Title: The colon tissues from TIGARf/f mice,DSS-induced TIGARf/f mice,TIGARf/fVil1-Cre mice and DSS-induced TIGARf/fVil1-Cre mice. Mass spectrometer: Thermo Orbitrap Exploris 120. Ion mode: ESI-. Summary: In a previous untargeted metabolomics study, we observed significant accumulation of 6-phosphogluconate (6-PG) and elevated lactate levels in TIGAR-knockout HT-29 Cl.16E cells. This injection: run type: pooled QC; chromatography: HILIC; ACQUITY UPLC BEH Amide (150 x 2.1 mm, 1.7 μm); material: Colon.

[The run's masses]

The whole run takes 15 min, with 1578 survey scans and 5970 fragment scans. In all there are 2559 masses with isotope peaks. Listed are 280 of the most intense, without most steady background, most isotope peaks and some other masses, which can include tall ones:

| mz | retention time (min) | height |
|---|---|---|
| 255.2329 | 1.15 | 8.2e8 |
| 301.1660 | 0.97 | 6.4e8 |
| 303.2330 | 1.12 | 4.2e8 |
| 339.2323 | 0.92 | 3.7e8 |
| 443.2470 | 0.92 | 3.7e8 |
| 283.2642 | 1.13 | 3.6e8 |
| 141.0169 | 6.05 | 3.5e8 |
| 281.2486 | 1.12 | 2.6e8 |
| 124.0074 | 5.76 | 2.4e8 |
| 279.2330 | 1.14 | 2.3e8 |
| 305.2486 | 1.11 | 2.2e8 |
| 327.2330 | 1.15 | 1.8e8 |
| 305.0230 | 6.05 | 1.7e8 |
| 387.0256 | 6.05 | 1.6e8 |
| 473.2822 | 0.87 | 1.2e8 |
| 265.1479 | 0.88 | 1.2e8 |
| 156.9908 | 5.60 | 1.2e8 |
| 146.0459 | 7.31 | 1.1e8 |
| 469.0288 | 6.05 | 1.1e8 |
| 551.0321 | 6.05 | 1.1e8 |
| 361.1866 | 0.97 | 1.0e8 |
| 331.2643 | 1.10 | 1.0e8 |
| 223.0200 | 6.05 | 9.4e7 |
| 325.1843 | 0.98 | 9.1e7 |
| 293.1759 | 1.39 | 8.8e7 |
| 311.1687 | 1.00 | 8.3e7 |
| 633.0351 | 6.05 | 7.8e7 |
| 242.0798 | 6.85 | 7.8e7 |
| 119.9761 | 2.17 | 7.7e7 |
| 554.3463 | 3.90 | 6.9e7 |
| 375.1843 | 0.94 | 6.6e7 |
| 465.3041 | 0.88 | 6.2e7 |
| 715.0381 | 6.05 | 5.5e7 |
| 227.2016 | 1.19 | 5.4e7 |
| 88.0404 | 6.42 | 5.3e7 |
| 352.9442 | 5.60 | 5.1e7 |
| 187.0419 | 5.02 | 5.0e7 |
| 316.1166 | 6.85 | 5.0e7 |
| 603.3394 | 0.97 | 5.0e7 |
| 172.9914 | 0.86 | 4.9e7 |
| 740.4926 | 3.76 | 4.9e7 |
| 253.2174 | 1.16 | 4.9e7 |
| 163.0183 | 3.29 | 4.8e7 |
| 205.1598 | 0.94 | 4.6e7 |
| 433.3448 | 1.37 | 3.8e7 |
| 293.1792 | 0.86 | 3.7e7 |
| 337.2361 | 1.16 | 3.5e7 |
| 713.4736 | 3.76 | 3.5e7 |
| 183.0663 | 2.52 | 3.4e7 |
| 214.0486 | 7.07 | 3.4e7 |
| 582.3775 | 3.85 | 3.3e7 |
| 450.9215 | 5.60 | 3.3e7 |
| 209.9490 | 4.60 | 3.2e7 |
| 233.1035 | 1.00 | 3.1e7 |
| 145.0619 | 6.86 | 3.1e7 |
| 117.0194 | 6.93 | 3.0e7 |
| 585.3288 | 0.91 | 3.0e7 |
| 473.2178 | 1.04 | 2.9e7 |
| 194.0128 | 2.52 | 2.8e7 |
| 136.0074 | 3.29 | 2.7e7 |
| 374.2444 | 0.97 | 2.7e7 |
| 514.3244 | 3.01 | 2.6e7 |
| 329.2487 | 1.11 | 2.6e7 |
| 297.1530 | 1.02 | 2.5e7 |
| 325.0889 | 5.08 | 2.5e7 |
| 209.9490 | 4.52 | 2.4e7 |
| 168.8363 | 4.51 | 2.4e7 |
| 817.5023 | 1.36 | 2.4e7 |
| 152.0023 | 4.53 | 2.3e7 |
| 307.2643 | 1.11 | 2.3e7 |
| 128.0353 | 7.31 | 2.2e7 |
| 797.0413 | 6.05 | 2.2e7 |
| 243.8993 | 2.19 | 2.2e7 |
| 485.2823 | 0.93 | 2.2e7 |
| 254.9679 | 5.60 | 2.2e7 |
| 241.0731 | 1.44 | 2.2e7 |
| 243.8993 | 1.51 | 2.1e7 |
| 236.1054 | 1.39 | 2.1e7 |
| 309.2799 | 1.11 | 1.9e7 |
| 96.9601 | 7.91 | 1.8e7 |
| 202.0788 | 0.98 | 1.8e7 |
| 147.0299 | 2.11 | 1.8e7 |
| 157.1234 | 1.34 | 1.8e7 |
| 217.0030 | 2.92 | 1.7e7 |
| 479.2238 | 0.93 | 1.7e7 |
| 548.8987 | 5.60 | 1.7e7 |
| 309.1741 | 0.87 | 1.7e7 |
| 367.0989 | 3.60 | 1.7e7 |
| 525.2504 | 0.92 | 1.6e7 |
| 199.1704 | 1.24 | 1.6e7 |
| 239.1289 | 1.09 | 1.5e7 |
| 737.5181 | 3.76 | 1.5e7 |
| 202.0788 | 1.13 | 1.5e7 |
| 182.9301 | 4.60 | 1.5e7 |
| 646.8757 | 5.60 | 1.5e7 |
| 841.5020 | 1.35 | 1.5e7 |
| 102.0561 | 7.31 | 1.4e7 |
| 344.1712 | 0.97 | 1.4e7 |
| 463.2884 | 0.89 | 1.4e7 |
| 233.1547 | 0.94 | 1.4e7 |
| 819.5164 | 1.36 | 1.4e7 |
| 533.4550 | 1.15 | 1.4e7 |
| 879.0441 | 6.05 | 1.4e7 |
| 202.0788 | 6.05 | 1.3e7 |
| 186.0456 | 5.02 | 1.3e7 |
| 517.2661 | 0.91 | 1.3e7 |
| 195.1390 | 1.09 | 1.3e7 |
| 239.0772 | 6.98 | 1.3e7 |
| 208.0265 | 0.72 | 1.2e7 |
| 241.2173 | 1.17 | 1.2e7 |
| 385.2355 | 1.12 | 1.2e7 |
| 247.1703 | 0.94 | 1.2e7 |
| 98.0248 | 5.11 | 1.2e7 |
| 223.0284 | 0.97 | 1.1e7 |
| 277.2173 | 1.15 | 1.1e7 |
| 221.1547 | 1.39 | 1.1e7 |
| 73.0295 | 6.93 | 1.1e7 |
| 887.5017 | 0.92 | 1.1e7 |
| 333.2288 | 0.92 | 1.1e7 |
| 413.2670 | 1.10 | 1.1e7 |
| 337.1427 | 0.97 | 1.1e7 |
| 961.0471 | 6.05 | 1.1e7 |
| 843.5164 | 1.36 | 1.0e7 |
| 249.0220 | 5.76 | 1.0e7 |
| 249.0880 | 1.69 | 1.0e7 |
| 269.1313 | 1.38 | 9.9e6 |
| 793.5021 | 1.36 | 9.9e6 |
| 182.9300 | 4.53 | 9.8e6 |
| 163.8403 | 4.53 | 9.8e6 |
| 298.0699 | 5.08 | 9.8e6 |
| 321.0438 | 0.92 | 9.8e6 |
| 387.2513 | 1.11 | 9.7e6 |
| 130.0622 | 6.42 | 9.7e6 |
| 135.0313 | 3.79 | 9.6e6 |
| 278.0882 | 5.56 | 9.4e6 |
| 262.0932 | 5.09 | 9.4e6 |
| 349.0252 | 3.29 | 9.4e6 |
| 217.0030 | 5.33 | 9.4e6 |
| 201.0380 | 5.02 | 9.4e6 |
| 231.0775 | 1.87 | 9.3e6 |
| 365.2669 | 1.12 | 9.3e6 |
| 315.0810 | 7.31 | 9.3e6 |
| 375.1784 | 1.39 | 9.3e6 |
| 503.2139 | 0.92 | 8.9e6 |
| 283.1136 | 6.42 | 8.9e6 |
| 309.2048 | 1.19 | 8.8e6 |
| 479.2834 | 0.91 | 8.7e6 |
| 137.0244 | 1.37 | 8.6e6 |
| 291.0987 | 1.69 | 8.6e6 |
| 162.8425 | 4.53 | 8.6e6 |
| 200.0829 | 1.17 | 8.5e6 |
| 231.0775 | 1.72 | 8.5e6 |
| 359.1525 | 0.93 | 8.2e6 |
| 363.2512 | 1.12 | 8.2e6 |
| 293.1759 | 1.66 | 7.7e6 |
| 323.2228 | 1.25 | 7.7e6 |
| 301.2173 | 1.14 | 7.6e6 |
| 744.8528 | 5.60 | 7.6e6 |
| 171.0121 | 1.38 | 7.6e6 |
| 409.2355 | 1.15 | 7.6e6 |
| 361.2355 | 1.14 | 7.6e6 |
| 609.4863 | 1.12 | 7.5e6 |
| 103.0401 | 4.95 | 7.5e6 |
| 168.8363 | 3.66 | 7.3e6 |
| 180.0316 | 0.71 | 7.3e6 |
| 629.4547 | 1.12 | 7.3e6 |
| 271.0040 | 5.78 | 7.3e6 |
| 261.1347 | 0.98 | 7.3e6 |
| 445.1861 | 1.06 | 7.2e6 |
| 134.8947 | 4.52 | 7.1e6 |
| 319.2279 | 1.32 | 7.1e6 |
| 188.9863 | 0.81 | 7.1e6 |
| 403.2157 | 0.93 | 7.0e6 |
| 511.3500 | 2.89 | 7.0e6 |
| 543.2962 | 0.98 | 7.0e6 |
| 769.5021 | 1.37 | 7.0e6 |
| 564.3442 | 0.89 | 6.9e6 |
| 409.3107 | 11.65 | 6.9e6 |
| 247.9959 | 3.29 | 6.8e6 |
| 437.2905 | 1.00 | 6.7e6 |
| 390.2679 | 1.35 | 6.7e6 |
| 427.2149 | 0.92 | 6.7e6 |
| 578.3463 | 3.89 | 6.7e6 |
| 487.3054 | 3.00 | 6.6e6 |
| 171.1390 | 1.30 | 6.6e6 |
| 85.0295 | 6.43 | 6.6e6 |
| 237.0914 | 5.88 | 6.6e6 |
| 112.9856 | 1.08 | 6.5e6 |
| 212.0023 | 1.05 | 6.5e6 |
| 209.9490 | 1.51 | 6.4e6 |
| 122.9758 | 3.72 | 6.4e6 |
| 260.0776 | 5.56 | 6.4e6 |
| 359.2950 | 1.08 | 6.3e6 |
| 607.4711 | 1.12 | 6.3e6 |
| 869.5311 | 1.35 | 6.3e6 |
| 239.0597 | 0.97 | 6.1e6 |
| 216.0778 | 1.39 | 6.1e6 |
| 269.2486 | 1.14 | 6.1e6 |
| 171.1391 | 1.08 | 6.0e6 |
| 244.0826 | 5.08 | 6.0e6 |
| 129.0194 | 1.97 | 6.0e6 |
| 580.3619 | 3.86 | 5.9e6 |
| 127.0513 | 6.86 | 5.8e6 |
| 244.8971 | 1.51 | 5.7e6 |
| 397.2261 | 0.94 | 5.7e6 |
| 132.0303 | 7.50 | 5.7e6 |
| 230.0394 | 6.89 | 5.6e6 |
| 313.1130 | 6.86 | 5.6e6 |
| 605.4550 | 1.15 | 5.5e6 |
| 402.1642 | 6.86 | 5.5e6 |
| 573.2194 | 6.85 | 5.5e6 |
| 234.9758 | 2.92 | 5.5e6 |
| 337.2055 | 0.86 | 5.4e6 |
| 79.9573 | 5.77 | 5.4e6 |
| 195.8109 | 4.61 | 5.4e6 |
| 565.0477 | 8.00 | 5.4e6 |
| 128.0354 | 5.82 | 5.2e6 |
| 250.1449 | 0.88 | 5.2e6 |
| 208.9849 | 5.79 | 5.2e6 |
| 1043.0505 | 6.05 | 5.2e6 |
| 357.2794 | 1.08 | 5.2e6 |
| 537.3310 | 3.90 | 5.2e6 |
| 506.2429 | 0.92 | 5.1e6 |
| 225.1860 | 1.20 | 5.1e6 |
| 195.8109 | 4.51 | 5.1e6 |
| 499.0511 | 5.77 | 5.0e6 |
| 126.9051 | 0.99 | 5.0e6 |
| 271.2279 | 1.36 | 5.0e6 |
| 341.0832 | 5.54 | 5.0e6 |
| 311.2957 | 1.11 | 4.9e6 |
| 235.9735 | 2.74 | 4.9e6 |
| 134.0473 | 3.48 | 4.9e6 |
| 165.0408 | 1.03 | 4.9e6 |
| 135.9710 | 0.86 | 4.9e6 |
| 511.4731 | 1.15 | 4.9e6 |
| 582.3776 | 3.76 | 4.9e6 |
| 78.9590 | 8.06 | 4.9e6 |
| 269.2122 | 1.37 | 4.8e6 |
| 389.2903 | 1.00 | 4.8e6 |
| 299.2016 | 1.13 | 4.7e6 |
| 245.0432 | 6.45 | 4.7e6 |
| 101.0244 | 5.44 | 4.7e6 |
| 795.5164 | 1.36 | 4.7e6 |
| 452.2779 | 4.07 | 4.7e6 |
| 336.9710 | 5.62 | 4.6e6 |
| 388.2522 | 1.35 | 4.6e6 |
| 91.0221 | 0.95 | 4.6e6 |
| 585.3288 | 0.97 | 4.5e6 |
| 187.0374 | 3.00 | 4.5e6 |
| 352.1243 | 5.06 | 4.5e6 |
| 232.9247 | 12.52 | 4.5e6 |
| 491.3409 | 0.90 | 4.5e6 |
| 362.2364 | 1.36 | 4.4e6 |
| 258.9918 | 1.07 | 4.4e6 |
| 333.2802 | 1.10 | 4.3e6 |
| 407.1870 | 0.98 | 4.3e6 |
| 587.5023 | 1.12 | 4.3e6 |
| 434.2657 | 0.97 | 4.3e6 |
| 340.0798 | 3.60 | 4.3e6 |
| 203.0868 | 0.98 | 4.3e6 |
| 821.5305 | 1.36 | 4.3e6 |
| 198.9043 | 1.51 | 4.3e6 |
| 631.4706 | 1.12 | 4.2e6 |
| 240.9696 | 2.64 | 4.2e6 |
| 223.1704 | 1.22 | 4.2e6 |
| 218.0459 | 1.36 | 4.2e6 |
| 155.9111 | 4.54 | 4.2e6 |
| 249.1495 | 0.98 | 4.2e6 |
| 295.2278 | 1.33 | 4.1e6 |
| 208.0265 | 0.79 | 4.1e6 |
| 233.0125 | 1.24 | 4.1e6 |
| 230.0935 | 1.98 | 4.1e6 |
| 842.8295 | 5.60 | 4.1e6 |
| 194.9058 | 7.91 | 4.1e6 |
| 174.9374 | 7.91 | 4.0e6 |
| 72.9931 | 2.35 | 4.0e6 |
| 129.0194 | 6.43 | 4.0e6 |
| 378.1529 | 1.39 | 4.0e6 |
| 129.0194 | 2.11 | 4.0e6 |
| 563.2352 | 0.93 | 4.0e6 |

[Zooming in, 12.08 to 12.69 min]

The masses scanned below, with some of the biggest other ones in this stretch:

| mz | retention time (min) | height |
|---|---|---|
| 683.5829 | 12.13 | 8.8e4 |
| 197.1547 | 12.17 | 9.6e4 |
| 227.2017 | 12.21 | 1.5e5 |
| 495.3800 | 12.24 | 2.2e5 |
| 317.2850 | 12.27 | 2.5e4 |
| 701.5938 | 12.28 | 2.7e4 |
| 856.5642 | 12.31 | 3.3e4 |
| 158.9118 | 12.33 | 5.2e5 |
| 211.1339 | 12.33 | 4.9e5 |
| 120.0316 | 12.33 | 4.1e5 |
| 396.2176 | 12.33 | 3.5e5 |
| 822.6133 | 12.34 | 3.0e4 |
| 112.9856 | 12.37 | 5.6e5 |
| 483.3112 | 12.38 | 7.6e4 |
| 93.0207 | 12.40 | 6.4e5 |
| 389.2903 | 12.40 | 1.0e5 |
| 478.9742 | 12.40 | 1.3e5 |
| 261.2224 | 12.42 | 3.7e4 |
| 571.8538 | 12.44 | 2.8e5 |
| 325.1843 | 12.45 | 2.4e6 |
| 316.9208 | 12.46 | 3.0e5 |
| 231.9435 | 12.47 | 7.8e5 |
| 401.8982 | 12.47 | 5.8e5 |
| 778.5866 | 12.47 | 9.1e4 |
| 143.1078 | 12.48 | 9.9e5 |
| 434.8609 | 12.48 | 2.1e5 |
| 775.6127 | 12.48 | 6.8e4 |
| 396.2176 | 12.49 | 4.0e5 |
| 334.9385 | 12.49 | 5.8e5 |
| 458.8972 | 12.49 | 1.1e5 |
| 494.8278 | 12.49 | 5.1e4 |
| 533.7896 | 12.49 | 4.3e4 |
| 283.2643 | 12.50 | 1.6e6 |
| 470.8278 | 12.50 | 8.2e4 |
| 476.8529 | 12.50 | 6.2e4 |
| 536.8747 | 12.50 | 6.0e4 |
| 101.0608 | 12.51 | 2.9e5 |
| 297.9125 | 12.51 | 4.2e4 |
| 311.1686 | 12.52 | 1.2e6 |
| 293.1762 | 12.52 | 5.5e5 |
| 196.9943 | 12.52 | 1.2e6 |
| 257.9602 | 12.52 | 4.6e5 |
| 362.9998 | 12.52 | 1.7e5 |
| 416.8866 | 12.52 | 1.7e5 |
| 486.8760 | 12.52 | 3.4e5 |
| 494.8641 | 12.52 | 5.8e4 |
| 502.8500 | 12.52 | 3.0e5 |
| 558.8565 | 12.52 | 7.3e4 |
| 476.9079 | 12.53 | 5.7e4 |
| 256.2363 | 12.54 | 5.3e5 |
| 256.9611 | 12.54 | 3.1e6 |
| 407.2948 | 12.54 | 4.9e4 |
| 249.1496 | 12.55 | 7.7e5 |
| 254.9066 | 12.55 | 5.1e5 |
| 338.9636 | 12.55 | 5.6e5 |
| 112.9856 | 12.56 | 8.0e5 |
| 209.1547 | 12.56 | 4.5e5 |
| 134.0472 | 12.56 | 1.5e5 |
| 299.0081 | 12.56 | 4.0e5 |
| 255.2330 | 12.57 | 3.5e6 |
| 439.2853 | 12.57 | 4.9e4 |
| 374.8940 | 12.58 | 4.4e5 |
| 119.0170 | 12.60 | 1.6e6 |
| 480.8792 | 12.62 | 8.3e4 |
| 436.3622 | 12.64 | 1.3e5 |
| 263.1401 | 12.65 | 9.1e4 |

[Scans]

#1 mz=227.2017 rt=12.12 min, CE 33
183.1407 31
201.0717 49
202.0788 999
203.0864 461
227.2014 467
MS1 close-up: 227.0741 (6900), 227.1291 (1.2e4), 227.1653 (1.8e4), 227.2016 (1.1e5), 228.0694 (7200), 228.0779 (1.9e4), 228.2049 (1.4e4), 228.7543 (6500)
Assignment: Best ion formula, uncertain: C14H27O2-. Much of the strong signal is not assigned to this ion.

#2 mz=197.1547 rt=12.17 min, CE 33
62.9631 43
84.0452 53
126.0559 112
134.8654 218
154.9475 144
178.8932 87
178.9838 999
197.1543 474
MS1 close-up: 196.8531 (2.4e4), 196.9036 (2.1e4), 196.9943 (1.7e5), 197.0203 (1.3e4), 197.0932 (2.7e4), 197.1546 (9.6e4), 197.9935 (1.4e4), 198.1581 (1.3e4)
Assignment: Best ion formula, uncertain: C12H21O2-. Much of the strong signal is not assigned to this ion. The spectrum may be mixed.

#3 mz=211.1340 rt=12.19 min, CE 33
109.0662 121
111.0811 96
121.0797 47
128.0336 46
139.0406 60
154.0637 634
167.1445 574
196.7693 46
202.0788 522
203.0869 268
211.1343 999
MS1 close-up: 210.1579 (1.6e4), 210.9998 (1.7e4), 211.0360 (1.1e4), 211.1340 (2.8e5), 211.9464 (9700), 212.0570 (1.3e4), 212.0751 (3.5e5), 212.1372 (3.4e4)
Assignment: C12H19O3-; most likely C12H20O3 as [M-H]-. No structure assigned.
Candidates for C12H20O3 [M-H]-, with the chance of each:
- 4% 3,4-ditert-butyloxolane-2,5-dione, CC(C)(C)C1C(=O)OC(=O)C1C(C)(C)C
- 4% 3,3-bis(2-methylpropyl)oxolane-2,5-dione, CC(C)CC1(CC(C)C)CC(=O)OC1=O
- 3% 3,5-ditert-butyl-5-hydroxyfuran-2-one, CC(C)(C)C1=CC(O)(C(C)(C)C)OC1=O
- 89% none of these
Peaks:
- 211.1343: C12H19O3- precursor
- 167.1445: C11H19O- loss of CO2
- 154.0637: C8H10O3-•
- 139.0406: C7H7O3- loss of C5H12
- 111.0811: C7H11O- loss of C5H8O2
- 109.0662: C7H9O- loss of C5H10O2

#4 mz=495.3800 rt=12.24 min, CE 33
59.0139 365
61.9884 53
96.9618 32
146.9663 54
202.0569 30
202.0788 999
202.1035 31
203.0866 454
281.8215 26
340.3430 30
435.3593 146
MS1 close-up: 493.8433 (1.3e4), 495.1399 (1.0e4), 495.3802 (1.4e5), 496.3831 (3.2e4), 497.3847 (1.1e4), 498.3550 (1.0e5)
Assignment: Neutral losses: C2H4O2 to 435.3593. Low-mass fragments fit 59.0139 C2H3O2-. Formula: undetermined. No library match.

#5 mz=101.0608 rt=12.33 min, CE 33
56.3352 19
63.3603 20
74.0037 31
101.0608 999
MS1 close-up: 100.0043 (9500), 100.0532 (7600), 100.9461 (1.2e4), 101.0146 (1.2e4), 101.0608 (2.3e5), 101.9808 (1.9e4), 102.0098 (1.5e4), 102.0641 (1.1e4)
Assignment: Best ion formula, uncertain: C5H9O2-. A better scan would help confirm this.

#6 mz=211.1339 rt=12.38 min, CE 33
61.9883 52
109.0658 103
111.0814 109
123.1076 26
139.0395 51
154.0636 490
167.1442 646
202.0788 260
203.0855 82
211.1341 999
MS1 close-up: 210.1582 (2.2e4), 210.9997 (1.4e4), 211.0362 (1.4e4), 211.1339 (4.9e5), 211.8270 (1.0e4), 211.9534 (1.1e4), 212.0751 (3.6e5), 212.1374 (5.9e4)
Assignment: C12H19O3-; most likely C12H20O3 as [M-H]-. No structure assigned.
Candidates for C12H20O3 [M-H]-, with the chance of each:
- 4% 3,4-ditert-butyloxolane-2,5-dione, CC(C)(C)C1C(=O)OC(=O)C1C(C)(C)C
- 4% 3,3-bis(2-methylpropyl)oxolane-2,5-dione, CC(C)CC1(CC(C)C)CC(=O)OC1=O
- 3% 3,5-ditert-butyl-5-hydroxyfuran-2-one, CC(C)(C)C1=CC(O)(C(C)(C)C)OC1=O
- 89% none of these
Peaks:
- 211.1341: C12H19O3- precursor
- 167.1442: C11H19O- loss of CO2
- 154.0636: C8H10O3-•
- 139.0395: C7H7O3- loss of C5H12
- 111.0814: C7H11O- loss of C5H8O2
- 109.0658: C7H9O- loss of C5H10O2

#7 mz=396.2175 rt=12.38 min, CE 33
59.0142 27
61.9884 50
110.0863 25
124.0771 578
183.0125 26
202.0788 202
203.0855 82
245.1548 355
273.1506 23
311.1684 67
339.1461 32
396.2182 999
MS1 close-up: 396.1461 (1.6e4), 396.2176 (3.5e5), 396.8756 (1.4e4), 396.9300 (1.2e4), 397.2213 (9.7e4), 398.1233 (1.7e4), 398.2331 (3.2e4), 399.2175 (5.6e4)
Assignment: Ion C24H30NO4-; neutral C24H31NO4, RDBE 10; structure open.
Peaks:
- 396.2182: C24H30NO4- precursor
- 311.1684: C23H21N-•
- 245.1548: C16H21O2- loss of C8H9NO2
- 124.0771: C7H10NO-
- 59.0142: C2H3O2-

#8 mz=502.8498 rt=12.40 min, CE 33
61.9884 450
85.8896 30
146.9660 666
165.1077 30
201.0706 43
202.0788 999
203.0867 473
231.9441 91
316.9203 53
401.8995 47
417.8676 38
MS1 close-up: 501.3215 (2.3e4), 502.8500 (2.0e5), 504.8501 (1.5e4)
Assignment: Reads as salt cluster ion (N6O18Na4K-).

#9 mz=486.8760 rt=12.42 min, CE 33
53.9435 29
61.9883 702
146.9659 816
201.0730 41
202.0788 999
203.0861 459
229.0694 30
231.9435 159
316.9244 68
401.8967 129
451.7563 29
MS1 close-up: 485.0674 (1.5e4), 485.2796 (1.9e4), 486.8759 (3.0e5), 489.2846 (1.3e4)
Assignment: Likely inorganic or metal-containing ion.

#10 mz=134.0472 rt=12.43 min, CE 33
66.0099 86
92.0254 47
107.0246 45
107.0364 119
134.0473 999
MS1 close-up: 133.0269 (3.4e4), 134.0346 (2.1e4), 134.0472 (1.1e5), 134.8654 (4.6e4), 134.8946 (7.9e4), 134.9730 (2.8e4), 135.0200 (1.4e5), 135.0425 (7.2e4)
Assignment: C5H4N5-; most likely C5H5N5 as [M-H]-. No structure assigned.
Candidates for C5H5N5 [M-H]-, with the chance of each:
- 38% Adenine, Nc1nc[nH]c2ncnc1-2
- 62% none of these
Peaks:
- 134.0473: C5H4N5- precursor
- 107.0364: C4H3N4- loss of HCN
- 92.0254: C4H2N3- loss of CH2N2

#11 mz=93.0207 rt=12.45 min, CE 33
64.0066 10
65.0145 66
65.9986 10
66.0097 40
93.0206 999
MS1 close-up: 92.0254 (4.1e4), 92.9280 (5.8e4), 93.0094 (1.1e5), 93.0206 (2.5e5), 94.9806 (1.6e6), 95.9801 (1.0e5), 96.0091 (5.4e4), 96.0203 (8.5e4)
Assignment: C3HN4-; most likely C3H2N4 as [M-H]-. No structure assigned.

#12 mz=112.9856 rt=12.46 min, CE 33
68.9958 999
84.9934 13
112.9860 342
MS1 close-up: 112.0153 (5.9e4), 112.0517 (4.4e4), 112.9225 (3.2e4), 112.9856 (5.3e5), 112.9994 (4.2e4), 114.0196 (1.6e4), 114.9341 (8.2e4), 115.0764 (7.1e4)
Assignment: [M-H]- of C2HF3O2; a weak lead is Trifluoroacetic acid, O=C(O)C(F)(F)F or something close to it. Class: Carboxylic acids and derivatives.
Candidates for C2HF3O2 [M-H]-, with the chance of each:
- 48% Trifluoroacetic acid, O=C(O)C(F)(F)F
- 52% none of these
Peaks:
- 112.9860: C2F3O2- precursor
- 68.9958: CF3- loss of CO2

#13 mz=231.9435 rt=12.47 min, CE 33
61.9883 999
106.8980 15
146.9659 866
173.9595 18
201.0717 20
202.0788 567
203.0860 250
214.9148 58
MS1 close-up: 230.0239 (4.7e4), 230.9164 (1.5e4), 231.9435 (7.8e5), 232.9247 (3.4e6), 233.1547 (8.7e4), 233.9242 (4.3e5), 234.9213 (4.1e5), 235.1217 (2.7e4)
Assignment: Reads as salt cluster ion (N3O9Na2-).

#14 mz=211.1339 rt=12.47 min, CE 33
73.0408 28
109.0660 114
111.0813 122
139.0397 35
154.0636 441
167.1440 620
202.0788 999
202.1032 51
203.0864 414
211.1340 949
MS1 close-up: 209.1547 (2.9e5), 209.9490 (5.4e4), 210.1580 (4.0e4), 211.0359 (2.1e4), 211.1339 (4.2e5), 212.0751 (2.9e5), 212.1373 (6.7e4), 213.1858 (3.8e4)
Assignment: C12H19O3-; most likely C12H20O3 as [M-H]-. No structure assigned.

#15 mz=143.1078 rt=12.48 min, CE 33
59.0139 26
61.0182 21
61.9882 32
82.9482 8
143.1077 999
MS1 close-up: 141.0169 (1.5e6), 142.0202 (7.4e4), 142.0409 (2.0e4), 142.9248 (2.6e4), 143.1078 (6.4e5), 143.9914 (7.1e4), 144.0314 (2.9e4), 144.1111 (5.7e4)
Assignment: Ion formula C8H15O2-; adduct and structure open.

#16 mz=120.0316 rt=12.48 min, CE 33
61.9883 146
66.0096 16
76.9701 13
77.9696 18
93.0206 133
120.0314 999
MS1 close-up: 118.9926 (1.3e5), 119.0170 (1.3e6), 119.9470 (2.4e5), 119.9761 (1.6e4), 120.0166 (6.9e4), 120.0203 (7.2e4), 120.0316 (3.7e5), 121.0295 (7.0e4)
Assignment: Ion formula C4H2N5-; adduct and structure open. The spectrum may be mixed.

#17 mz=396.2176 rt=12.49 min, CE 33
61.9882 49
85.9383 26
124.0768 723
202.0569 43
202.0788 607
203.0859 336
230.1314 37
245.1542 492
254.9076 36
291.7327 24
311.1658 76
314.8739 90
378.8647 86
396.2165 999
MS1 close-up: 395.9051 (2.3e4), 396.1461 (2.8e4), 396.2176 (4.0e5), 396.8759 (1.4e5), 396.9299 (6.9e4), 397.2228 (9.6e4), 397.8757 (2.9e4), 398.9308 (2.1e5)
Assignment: Formula only (level 4): C24H31NO4, [M-H]-.
Peaks:
- 396.2165: C24H30NO4- precursor
- 311.1658: C20H23O3- loss of C4H7NO
- 245.1542: C16H21O2- loss of C8H9NO2
- 124.0768: C7H10NO-

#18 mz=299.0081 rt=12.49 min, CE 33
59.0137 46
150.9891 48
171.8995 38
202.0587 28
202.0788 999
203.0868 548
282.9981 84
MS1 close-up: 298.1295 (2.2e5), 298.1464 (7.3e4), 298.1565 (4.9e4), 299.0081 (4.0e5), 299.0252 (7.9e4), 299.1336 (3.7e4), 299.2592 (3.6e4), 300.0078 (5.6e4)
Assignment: Formula candidates: C16H12BrO-, score 0.08. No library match.

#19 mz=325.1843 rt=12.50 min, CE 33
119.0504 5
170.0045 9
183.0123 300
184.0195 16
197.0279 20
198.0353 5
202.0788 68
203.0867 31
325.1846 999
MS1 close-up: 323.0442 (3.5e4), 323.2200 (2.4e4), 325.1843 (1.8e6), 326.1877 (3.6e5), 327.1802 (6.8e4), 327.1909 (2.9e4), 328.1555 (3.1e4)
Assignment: [M-H]- of C18H30O3S; a weak lead is 4-dodecan-6-ylbenzenesulfonic acid, CCCCCCC(CCCCC)c1ccc(S(=O)(=O)O)cc1 or something close to it. Class: Benzene and substituted derivatives.
Peaks:
- 325.1846: C18H29O3S- precursor
- 197.0279: C9H9O3S- loss of C9H20
- 183.0123: C8H7O3S- loss of C10H22

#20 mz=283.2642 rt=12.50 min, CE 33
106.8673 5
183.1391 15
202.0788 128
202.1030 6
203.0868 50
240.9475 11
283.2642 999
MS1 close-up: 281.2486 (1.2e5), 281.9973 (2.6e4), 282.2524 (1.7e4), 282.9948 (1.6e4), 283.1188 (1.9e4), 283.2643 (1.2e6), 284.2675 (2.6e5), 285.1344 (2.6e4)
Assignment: Ion formula C18H35O2-; adduct and structure open.

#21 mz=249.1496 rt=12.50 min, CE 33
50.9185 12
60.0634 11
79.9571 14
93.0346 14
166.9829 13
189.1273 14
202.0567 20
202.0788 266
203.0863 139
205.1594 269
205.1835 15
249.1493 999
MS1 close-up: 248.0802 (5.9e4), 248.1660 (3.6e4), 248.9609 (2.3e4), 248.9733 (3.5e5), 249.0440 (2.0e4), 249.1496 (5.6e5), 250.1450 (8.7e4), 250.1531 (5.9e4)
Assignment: C15H21O3-; most likely C15H22O3 as [M-H]-. No structure assigned.

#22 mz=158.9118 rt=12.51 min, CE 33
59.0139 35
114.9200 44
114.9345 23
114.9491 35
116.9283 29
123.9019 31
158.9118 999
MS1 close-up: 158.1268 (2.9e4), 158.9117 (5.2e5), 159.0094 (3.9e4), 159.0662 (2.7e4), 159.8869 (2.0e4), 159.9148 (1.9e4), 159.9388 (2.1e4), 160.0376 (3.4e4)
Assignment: Likely inorganic or metal-containing ion.

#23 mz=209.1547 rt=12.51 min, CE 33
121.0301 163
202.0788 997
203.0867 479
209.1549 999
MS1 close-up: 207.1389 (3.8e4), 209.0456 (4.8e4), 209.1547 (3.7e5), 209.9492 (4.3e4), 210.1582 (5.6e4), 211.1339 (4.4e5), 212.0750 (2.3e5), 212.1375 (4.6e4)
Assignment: Ion formula C13H21O2-; adduct and structure open. Possibly formed in the source. Much of the strong signal is not assigned to this ion.

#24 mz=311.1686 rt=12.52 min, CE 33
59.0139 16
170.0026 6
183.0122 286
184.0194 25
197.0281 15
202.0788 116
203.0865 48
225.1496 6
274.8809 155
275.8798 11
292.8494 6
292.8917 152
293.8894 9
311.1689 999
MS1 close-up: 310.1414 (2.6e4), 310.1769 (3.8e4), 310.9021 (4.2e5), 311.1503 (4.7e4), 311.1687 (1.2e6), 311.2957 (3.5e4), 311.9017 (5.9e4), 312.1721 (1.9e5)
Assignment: C17H27O3S-; most likely C17H28O3S as [M-H]-. No structure assigned.

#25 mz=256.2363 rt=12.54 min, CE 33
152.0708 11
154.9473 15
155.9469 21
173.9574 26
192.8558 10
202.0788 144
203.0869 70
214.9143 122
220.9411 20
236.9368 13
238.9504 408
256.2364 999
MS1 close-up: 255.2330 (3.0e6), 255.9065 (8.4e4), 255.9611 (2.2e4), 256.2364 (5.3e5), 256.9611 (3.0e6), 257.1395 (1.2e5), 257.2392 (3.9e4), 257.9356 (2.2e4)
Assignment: Ion formula C16H31O2-; adduct and structure open. The selected precursor is its M+1 isotope peak.

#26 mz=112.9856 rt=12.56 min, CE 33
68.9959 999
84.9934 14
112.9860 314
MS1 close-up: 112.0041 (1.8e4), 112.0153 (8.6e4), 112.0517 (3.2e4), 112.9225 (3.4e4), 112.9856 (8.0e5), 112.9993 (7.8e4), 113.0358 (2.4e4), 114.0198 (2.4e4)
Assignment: [M-H]- of C2HF3O2; a weak lead is Trifluoroacetic acid, O=C(O)C(F)(F)F or something close to it. Class: Carboxylic acids and derivatives.
Candidates for C2HF3O2 [M-H]-, with the chance of each:
- 48% Trifluoroacetic acid, O=C(O)C(F)(F)F
- 52% none of these
Peaks:
- 112.9860: C2F3O2- precursor
- 68.9959: CF3- loss of CO2

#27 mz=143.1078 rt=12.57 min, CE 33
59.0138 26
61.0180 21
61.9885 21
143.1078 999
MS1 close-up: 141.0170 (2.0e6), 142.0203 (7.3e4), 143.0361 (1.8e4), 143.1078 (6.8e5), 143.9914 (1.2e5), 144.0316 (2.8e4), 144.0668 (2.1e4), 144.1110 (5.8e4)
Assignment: Ion formula C8H15O2-; adduct and structure open.

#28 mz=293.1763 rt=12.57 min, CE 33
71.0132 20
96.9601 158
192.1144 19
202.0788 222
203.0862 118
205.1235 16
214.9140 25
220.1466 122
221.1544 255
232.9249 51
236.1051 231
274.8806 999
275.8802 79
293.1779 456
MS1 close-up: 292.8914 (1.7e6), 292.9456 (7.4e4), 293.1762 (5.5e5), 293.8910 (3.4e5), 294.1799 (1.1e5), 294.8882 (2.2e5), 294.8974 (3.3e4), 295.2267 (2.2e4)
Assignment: Best ion formula, uncertain: C17H25O4-. The spectrum may be mixed.

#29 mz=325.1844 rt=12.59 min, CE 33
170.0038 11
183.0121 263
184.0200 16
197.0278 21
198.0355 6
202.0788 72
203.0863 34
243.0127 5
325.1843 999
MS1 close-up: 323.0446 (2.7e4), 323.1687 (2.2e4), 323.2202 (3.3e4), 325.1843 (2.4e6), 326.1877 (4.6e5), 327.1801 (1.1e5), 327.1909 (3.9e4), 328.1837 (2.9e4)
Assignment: [M-H]- of C18H30O3S; a weak lead is 4-dodecan-6-ylbenzenesulfonic acid, CCCCCCC(CCCCC)c1ccc(S(=O)(=O)O)cc1 or something close to it. Class: Benzene and substituted derivatives.
Peaks:
- 325.1843: C18H29O3S- precursor
- 197.0278: C9H9O3S- loss of C9H20
- 183.0121: C8H7O3S- loss of C10H22

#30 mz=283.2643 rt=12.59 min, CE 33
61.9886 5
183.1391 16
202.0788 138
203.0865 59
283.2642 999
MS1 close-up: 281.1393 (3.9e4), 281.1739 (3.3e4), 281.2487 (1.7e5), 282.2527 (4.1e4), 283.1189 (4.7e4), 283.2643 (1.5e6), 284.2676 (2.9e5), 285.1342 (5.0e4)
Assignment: C18H35O2-; most likely C18H36O2 as [M-H]-. No structure assigned.

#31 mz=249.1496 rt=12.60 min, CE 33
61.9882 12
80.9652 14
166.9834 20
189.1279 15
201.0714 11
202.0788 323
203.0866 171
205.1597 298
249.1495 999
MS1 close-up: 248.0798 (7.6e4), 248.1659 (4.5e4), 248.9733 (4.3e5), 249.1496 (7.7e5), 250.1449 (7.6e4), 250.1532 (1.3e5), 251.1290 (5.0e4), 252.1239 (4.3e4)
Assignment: C15H21O3-; most likely C15H22O3 as [M-H]-. No structure assigned.

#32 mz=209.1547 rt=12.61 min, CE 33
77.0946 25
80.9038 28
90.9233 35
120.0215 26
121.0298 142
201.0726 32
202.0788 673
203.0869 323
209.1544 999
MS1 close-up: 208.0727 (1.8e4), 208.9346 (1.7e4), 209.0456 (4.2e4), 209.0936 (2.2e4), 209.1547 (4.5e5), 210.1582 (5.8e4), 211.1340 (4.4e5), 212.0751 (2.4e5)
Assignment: Ion formula C13H21O2-; adduct and structure open. Possibly formed in the source. Much of the strong signal is not assigned to this ion.

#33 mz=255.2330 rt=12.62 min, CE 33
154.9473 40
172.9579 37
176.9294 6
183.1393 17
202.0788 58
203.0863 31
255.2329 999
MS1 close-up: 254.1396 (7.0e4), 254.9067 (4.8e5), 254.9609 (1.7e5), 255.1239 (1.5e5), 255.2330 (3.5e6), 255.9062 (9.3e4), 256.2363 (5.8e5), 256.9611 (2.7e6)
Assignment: C16H31O2-; most likely C16H32O2 as [M-H]-. No structure assigned.

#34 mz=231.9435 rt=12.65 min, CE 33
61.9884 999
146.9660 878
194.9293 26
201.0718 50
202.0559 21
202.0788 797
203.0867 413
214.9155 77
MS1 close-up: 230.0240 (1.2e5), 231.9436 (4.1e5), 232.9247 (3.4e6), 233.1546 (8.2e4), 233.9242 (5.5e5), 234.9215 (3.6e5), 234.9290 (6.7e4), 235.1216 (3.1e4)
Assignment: Reads as salt cluster ion (N3O9Na2-).

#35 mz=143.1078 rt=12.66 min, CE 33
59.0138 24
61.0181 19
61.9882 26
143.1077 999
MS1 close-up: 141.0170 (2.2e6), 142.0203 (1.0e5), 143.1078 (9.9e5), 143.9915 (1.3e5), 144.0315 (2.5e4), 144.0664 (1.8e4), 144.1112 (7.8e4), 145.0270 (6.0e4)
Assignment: Ion formula C8H15O2-; adduct and structure open.

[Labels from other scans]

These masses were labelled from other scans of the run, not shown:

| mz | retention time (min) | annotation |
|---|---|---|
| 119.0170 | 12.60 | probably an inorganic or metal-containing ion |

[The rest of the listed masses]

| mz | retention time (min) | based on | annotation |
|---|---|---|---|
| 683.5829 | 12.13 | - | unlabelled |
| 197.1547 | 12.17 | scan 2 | tentatively C12H21O2- (the spectrum may be mixed) |
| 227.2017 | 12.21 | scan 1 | tentatively C14H27O2- (the spectrum may be mixed) |
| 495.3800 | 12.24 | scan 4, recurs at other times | unlabelled (perhaps background, or a peak's tail) |
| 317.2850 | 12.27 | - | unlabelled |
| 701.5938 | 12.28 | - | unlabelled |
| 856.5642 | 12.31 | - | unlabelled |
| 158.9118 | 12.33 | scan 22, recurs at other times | probably an inorganic or metal-containing ion (perhaps background, or a peak's tail) |
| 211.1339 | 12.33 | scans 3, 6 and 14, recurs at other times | probably C12H20O3 [M-H]- (perhaps background, or a peak's tail) |
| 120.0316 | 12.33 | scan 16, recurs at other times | probably C4H2N5- (the spectrum may be mixed) (perhaps background, or a peak's tail) |
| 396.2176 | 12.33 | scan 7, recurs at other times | C24H30NO4- (perhaps background, or a peak's tail) |
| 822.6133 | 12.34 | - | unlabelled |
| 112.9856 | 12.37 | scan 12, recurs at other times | tentatively Trifluoroacetic acid or an isomer, C2HF3O2 [M-H]-, usually a lab contaminant (perhaps background, or a peak's tail) |
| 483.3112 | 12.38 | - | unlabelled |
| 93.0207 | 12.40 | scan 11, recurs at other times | probably C3H2N4 [M-H]- (perhaps background, or a peak's tail) |
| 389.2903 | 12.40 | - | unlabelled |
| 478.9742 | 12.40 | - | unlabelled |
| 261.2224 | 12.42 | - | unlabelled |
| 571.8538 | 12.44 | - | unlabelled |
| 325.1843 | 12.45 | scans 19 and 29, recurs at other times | tentatively 4-dodecan-6-ylbenzenesulfonic acid or an isomer, C18H30O3S [M-H]-, usually a lab contaminant (perhaps background, or a peak's tail) |
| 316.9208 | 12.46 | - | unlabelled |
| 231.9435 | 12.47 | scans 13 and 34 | probably a salt cluster ion |
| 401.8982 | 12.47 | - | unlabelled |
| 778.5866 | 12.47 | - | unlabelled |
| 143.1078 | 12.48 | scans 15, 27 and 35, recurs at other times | probably C8H15O2- (perhaps background, or a peak's tail) |
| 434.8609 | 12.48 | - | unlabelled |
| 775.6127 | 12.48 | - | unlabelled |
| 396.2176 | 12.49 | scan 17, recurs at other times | probably C24H31NO4 [M-H]- (perhaps background, or a peak's tail) |
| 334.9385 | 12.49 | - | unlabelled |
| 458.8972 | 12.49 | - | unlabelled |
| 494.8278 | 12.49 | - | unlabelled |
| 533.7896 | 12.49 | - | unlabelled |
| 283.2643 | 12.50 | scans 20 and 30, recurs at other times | probably C18H36O2 [M-H]- (perhaps background, or a peak's tail) |
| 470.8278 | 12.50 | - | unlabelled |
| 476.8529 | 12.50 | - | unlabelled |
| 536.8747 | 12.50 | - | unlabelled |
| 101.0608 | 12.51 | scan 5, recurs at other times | tentatively C5H9O2- (perhaps background, or a peak's tail) |
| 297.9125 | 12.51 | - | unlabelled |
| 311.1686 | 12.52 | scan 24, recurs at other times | probably C17H28O3S [M-H]- (perhaps background, or a peak's tail) |
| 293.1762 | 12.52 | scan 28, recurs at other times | tentatively C17H25O4- (the spectrum may be mixed) (perhaps background, or a peak's tail) |
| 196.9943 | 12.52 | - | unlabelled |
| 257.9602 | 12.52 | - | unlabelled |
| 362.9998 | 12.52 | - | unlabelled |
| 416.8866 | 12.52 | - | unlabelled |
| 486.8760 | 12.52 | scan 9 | probably an inorganic or metal-containing ion |
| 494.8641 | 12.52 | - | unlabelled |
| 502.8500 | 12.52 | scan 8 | probably a salt cluster ion |
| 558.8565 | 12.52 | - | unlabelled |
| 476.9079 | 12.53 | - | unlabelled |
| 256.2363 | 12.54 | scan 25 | perhaps an isotope peak of C16H31O2- |
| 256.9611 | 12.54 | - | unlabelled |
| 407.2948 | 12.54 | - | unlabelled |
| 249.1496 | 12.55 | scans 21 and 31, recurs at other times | probably C15H22O3 [M-H]- (perhaps background, or a peak's tail) |
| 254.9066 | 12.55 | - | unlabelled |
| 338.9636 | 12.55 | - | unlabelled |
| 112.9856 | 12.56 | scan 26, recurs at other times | tentatively Trifluoroacetic acid or an isomer, C2HF3O2 [M-H]-, usually a lab contaminant (perhaps background, or a peak's tail) |
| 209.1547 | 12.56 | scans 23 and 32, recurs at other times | probably C13H21O2- (the spectrum may be mixed) (perhaps background, or a peak's tail) |
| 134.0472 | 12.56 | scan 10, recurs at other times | probably C5H5N5 [M-H]- (perhaps background, or a peak's tail) |
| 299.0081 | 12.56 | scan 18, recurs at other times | unlabelled (perhaps background, or a peak's tail) |
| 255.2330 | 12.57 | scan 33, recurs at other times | probably C16H32O2 [M-H]- (perhaps background, or a peak's tail) |
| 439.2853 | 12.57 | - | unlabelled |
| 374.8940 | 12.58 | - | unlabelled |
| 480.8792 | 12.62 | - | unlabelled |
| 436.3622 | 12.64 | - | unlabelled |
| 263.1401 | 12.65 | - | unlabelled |